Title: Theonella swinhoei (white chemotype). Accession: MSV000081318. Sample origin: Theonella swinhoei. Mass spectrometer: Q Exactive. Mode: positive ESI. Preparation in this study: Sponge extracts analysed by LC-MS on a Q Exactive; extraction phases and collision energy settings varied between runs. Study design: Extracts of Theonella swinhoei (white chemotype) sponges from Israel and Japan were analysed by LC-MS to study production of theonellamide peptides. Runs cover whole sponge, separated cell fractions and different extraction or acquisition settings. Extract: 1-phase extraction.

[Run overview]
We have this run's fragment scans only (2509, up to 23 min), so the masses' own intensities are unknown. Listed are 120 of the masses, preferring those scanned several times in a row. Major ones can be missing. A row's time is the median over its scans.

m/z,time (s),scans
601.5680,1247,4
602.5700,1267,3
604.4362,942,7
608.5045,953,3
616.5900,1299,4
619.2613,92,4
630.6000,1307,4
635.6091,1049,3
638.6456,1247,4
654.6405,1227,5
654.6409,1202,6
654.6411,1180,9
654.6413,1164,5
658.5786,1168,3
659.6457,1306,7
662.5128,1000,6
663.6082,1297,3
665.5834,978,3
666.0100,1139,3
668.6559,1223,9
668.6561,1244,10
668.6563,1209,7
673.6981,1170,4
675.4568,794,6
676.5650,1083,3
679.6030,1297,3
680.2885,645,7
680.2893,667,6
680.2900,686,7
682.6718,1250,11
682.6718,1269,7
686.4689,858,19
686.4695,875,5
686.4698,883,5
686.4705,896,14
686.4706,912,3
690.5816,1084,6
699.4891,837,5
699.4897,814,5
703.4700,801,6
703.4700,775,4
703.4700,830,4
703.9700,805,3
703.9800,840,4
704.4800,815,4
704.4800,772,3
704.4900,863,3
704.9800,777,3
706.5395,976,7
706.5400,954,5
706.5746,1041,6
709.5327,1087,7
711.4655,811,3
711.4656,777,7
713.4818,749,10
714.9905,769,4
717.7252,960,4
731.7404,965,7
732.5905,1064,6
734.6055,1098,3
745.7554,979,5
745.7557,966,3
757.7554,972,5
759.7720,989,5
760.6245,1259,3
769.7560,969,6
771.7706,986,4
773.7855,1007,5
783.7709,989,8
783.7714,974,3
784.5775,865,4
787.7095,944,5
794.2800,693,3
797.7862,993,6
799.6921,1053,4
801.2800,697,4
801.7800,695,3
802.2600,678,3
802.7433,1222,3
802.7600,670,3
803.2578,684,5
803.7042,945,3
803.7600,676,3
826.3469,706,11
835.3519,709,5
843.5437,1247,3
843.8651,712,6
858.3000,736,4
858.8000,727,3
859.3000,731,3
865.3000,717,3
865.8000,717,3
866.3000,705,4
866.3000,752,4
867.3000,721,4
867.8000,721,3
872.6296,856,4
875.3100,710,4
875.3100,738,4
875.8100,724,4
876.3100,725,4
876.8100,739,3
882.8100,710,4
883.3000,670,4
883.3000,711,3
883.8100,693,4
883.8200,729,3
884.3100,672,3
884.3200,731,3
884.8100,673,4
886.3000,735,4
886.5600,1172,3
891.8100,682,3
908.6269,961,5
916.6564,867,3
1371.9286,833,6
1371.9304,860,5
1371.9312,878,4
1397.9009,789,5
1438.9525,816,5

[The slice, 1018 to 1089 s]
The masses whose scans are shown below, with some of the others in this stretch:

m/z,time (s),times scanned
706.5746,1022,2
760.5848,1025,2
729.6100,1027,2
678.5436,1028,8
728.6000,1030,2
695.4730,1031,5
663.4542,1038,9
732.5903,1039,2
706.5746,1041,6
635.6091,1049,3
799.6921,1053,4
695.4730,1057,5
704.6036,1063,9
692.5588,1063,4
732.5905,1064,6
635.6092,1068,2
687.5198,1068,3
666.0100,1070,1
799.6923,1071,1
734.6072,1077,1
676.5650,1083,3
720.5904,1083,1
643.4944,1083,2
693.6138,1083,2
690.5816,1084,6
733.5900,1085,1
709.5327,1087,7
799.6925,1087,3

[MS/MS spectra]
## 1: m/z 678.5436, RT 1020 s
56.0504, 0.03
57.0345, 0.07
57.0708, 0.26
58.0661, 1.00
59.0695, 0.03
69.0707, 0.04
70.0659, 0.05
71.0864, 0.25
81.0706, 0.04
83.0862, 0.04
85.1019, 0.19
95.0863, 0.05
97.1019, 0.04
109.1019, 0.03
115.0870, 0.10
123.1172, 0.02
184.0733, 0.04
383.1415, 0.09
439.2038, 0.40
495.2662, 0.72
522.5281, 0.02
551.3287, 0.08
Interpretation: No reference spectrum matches. No formula scored well. Small ions: 115.0870 C5H11N2O+, 85.1019 C6H13+, 71.0864 C5H11+, 58.0661 C3H8N+, 57.0708 C4H9+.

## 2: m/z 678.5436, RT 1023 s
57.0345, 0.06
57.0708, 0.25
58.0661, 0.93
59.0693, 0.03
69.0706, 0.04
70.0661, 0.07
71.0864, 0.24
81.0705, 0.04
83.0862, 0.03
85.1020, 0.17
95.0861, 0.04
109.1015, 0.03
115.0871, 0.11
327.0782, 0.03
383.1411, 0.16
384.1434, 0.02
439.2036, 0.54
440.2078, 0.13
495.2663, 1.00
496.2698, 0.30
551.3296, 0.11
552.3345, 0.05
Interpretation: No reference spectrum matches. No formula scored well. Small ions: 115.0871 C5H11N2O+, 85.1020 C6H13+, 71.0864 C5H11+, 70.0661 C4H8N+, 58.0661 C3H8N+.

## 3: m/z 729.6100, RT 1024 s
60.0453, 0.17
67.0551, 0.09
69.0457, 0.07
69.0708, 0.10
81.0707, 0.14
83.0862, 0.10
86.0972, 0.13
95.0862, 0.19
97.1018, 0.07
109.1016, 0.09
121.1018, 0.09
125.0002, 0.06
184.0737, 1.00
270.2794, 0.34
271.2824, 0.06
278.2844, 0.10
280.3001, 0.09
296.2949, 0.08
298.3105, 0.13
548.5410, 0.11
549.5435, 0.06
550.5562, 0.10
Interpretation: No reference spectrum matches. No formula scored well. Small ions: 109.1016 C8H13+, 97.1018 C7H13+, 95.0862 C7H11+, 86.0972 C5H12N+, 83.0862 C6H11+, 81.0707 C6H9+, 69.0708 C5H9+, 69.0457 C3H5N2+, 67.0551 C5H7+, 60.0453 C2H6NO+.

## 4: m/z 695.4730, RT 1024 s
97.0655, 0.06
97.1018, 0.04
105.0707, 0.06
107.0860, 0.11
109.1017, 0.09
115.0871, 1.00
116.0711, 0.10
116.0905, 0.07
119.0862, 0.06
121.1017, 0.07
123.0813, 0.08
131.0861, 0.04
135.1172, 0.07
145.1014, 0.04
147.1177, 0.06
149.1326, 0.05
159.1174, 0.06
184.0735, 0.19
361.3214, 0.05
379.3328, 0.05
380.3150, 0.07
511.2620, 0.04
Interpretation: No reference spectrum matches. No formula scored well. Small ions: 159.1174 C12H15+, 147.1177 C11H15+, 123.0813 C8H11O+, 119.0862 C9H11+, 116.0711 C5H10NO2+, 115.0871 C5H11N2O+, 109.1017 C8H13+, 107.0860 C8H11+, 105.0707 C8H9+, 97.0655 C6H9O+.

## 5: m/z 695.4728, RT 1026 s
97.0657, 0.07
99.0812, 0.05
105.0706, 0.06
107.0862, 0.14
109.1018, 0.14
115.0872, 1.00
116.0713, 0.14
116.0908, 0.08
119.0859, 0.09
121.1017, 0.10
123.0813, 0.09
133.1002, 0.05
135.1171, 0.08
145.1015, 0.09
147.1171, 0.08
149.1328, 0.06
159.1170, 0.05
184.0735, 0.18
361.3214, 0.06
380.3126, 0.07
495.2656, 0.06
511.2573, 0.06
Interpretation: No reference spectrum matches. No formula scored well. Small ions: 159.1170 C12H15+, 149.1328 C11H17+, 147.1171 C11H15+, 145.1015 C11H13+, 123.0813 C8H11O+, 119.0859 C9H11+, 116.0713 C5H10NO2+, 115.0872 C5H11N2O+, 109.1018 C8H13+, 107.0862 C8H11+, 105.0706 C8H9+, 99.0812 C6H11O+, 97.0657 C6H9O+.

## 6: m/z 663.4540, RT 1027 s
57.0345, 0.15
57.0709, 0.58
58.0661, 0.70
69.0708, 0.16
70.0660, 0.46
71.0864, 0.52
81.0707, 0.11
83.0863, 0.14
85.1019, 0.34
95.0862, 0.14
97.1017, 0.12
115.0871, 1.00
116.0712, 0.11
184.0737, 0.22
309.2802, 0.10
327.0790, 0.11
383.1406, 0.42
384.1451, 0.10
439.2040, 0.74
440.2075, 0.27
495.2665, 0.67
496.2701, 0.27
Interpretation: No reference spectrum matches. No formula scored well. Small ions: 116.0712 C5H10NO2+, 115.0871 C5H11N2O+, 97.1017 C7H13+, 95.0862 C7H11+, 85.1019 C6H13+, 83.0863 C6H11+, 81.0707 C6H9+, 71.0864 C5H11+, 70.0660 C4H8N+, 69.0708 C5H9+, 58.0661 C3H8N+. Possible markers: 70.0660 (proline immonium).

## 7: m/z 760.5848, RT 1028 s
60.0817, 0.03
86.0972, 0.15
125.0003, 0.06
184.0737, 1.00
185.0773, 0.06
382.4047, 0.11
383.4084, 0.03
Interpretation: Level 3: PC 34:1 | C42H82NO8P | [M+H]+.
Peak formulas, by exact mass: 86.0972 = C5H12N+; 125.0003 = C2H6O4P+; 184.0737 = C5H15NO4P+; 382.4047 = C25H52NO+

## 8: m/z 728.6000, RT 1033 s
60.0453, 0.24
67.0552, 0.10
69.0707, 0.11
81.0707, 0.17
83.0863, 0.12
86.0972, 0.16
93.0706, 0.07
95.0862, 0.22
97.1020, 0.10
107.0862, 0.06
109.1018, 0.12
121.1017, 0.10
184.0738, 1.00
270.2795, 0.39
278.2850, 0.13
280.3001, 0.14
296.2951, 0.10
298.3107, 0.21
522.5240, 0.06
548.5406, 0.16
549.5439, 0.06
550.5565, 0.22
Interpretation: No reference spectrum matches. No formula scored well. Neutral losses: C6H12O6 to 548.5406. Small ions: 109.1018 C8H13+, 107.0862 C8H11+, 97.1020 C7H13+, 95.0862 C7H11+, 93.0706 C7H9+, 86.0972 C5H12N+, 83.0863 C6H11+, 81.0707 C6H9+, 69.0707 C5H9+, 67.0552 C5H7+, 60.0453 C2H6NO+.

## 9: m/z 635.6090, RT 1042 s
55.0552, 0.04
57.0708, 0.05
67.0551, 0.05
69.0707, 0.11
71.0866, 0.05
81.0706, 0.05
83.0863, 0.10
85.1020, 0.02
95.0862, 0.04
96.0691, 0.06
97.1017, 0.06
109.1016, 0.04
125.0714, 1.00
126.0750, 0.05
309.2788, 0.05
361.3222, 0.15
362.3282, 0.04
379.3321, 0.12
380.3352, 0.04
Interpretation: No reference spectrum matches. Ranked ion formulas (unconfirmed): C40H79N2O3+, score 0.67. Top candidate: [M+H]+ of C40H78N2O3. If C40H79N2O3+: assigned ions: 379.3321 C23H43N2O2+, 309.2788 C20H37O2+, 125.0714 C6H9N2O+, 109.1016 C8H13+, 97.1017 C7H13+, 83.0863 C6H11+, 81.0706 C6H9+, 71.0866 C5H11+, 69.0707 C5H9+, 67.0551 C5H7+, 57.0708 C4H9+, 55.0552 C4H7+.

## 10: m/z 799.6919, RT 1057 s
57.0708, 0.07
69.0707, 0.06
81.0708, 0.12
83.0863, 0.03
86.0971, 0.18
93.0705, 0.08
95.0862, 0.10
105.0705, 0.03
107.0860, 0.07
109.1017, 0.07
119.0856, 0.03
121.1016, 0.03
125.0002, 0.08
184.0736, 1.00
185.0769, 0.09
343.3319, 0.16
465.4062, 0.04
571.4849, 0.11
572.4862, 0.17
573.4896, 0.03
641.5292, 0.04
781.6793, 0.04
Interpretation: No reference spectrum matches. No formula scored well. Small ions: 109.1017 C8H13+, 107.0860 C8H11+, 95.0862 C7H11+, 93.0705 C7H9+, 86.0971 C5H12N+, 81.0708 C6H9+, 69.0707 C5H9+, 57.0708 C4H9+.

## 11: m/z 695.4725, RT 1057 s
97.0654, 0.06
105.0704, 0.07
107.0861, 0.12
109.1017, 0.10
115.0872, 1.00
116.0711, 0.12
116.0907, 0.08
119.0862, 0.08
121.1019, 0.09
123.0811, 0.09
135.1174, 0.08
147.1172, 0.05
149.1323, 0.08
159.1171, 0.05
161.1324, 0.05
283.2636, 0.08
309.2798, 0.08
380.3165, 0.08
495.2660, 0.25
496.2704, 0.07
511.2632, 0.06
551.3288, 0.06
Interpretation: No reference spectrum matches. No formula scored well. Small ions: 159.1171 C12H15+, 147.1172 C11H15+, 123.0811 C8H11O+, 119.0862 C9H11+, 116.0711 C5H10NO2+, 115.0872 C5H11N2O+, 109.1017 C8H13+, 107.0861 C8H11+, 105.0704 C8H9+, 97.0654 C6H9O+.

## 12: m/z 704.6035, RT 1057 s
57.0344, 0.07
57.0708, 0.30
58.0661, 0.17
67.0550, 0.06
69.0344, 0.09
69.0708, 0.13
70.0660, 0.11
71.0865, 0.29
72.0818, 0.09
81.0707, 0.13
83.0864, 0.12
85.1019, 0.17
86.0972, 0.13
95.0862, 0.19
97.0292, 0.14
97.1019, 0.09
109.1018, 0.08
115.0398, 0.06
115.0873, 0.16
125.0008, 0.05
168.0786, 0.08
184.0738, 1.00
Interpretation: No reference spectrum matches. No formula scored well. Small ions: 115.0873 C5H11N2O+, 115.0398 C5H7O3+, 109.1018 C8H13+, 97.1019 C7H13+, 97.0292 C5H5O2+, 95.0862 C7H11+, 86.0972 C5H12N+, 85.1019 C6H13+, 83.0864 C6H11+, 81.0707 C6H9+, 72.0818 C4H10N+, 71.0865 C5H11+, 70.0660 C4H8N+, 69.0708 C5H9+, 69.0344 C4H5O+, 67.0550 C5H7+, 57.0344 C3H5O+.

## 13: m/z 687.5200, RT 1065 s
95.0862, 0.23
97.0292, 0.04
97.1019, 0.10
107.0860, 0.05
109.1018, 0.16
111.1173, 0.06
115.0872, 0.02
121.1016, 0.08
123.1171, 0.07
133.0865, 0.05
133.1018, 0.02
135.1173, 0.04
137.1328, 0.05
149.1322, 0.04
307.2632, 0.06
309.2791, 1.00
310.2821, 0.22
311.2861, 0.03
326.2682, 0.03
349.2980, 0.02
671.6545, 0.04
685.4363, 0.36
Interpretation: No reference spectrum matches. No formula scored well. Small ions: 133.0865 C6H13O3+, 123.1171 C9H15+, 111.1173 C8H15+, 109.1018 C8H13+, 107.0860 C8H11+, 97.1019 C7H13+, 95.0862 C7H11+.

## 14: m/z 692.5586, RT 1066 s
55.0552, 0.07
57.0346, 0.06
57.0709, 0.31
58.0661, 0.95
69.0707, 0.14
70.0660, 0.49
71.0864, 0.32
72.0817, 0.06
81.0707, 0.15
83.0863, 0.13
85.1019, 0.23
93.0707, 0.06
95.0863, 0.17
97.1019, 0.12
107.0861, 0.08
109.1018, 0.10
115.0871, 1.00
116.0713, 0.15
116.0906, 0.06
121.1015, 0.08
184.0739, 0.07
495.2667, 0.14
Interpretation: The ion is C38H79NO7P+. Estimated probability 0.94. Class: Glycerophospholipids. This scan alone may not settle the call.
Peak formulas, by exact mass: 55.0552 = C4H7+; 57.0346 = C3H5O+; 57.0709 = C4H9+; 58.0661 = C3H8N+; 69.0707 = C5H9+; 70.0660 = C4H8N+; 71.0864 = C5H11+; 72.0817 = C4H10N+; 81.0707 = C6H9+; 83.0863 = C6H11+; 85.1019 = C6H13+; 93.0707 = C7H9+; 95.0863 = C7H11+; 97.1019 = C7H13+; 107.0861 = C8H11+; 109.1018 = C8H13+; 116.0713 = C5H10NO2+; 184.0739 = C5H15NO4P+

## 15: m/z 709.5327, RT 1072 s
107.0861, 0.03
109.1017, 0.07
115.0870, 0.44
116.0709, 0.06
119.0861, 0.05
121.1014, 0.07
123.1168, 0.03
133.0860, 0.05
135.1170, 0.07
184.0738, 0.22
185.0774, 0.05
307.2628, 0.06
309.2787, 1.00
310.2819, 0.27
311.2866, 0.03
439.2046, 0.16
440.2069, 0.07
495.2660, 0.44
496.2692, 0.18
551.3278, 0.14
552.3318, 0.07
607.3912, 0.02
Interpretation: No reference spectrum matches. No formula scored well. Small ions: 119.0861 C9H11+, 116.0709 C5H10NO2+, 115.0870 C5H11N2O+, 109.1017 C8H13+.

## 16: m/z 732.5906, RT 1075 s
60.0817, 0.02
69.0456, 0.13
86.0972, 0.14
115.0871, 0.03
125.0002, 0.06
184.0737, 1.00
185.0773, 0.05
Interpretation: ether phosphatidylcholine; PC O-33:1; C41H82NO7P; [M+H]+. Sum composition; the individual chains are not resolved.
Peak formulas, by exact mass: 86.0972 = C5H12N+; 125.0002 = C2H6O4P+; 184.0737 = C5H15NO4P+

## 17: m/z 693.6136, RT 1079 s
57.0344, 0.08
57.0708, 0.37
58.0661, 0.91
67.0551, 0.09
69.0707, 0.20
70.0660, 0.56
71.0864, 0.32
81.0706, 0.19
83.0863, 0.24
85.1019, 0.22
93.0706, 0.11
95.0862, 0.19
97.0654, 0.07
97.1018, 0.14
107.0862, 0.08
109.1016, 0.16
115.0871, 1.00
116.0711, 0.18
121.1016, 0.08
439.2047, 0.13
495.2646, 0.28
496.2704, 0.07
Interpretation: C42H81N2O5+; most likely C42H80N2O5 as [M+H]+. No structure assigned. Estimated probability 0.82.
Peak formulas, by exact mass: 57.0344 = C3H5O+; 57.0708 = C4H9+; 58.0661 = C3H8N+; 67.0551 = C5H7+; 69.0707 = C5H9+; 70.0660 = C4H8N+; 71.0864 = C5H11+; 81.0706 = C6H9+; 83.0863 = C6H11+; 85.1019 = C6H13+; 93.0706 = C7H9+; 95.0862 = C7H11+; 97.0654 = C6H9O+; 97.1018 = C7H13+; 107.0862 = C8H11+; 109.1016 = C8H13+; 115.0871 = C5H11N2O+; 116.0711 = C5H10NO2+
Candidates for C42H80N2O5 [M+H]+, with the chance of each: 0.08 CCCCCCCCCC=CCCCCCCCC(=O)OC(CCCCCCCCC)CCCCCCCC(=O)NC(CCCN)C(=O)O; 0.04 CCCCCCCCCCC=CCCCCCC(CCCCCCCC(=O)NC(CCCN)C(=O)O)OC(=O)CCCCCCCCCC; 0.88 something else

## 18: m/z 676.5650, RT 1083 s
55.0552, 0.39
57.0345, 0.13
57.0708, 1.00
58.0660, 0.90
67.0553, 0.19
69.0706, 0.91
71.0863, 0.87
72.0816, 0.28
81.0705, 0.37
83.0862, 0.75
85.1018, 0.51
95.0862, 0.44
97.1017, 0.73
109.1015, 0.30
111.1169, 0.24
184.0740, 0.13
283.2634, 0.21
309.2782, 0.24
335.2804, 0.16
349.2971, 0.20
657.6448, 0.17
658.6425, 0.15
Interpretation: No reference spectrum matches. Ranked ion formulas (unconfirmed): C37H78N3O5S+, score 0.10. Small ions: 111.1169 C8H15+, 109.1015 C8H13+, 97.1017 C7H13+, 95.0862 C7H11+, 85.1018 C6H13+, 83.0862 C6H11+, 81.0705 C6H9+, 72.0816 C4H10N+, 71.0863 C5H11+, 69.0706 C5H9+, 58.0660 C3H8N+, 57.0708 C4H9+, 55.0552 C4H7+.

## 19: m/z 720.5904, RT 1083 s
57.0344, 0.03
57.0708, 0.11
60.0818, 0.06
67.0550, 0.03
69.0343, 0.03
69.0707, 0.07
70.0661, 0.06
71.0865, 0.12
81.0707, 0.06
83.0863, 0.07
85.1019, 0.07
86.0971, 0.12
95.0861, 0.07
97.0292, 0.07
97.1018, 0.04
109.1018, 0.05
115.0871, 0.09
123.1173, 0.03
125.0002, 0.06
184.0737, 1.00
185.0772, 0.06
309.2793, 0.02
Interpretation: ether phosphatidylcholine; PC O-32:0; C40H82NO7P; [M+H]+. Sum composition; the individual chains are not resolved.
Peak formulas, by exact mass: 57.0708 = C4H9+; 60.0818 = C3H10N+; 69.0707 = C5H9+; 70.0661 = C4H8N+; 71.0865 = C5H11+; 81.0707 = C6H9+; 83.0863 = C6H11+; 85.1019 = C6H13+; 86.0971 = C5H12N+; 95.0861 = C7H11+; 97.0292 = C5H5O2+; 109.1018 = C8H13+; 125.0002 = C2H6O4P+; 184.0737 = C5H15NO4P+

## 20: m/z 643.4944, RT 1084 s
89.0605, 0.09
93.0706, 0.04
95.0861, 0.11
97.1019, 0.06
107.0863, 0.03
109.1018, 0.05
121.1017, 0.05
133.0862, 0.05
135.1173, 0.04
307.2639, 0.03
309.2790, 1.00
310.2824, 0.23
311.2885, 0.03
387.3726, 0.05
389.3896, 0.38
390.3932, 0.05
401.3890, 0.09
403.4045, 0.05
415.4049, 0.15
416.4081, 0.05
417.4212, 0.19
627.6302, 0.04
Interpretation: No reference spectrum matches. No formula scored well. Small ions: 133.0862 C6H13O3+, 109.1018 C8H13+, 97.1019 C7H13+, 95.0861 C7H11+, 89.0605 C4H9O2+.

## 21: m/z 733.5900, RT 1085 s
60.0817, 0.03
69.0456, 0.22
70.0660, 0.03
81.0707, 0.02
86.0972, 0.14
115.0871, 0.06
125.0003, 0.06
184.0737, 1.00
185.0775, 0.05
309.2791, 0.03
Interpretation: Probably PC O-33:1, C41H82NO7P, as [M+H]+. The selected precursor is its M+1 isotope peak. Estimated probability 0.85.

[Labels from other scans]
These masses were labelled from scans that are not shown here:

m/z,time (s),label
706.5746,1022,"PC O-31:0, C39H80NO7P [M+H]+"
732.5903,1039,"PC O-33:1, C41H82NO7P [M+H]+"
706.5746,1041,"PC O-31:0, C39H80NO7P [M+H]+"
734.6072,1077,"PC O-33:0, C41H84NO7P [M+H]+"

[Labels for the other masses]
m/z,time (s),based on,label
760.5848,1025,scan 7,"PC 34:1, C42H82NO8P [M+H]+"
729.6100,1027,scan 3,no label
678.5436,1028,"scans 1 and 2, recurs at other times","no label (perhaps background, or a peak's tail)"
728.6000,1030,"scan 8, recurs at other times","no label (perhaps background, or a peak's tail)"
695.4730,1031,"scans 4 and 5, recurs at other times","no label (perhaps background, or a peak's tail)"
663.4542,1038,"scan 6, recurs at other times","no label (perhaps background, or a peak's tail)"
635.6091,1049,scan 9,no label
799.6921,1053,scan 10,no label
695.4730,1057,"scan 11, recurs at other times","no label (perhaps background, or a peak's tail)"
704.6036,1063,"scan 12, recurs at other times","no label (perhaps background, or a peak's tail)"
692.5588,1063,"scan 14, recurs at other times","probably C38H79NO7P+ (perhaps background, or a peak's tail)"
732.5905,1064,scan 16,"PC O-33:1, C41H82NO7P [M+H]+"
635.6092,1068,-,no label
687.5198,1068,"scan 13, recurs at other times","no label (perhaps background, or a peak's tail)"
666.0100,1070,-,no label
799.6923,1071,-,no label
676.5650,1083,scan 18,no label
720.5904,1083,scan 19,"PC O-32:0, C40H82NO7P [M+H]+"
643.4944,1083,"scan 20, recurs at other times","no label (perhaps background, or a peak's tail)"
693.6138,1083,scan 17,probably C42H80N2O5 [M+H]+
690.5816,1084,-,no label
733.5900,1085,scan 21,perhaps an isotope peak of C41H83NO7P+
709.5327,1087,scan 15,no label
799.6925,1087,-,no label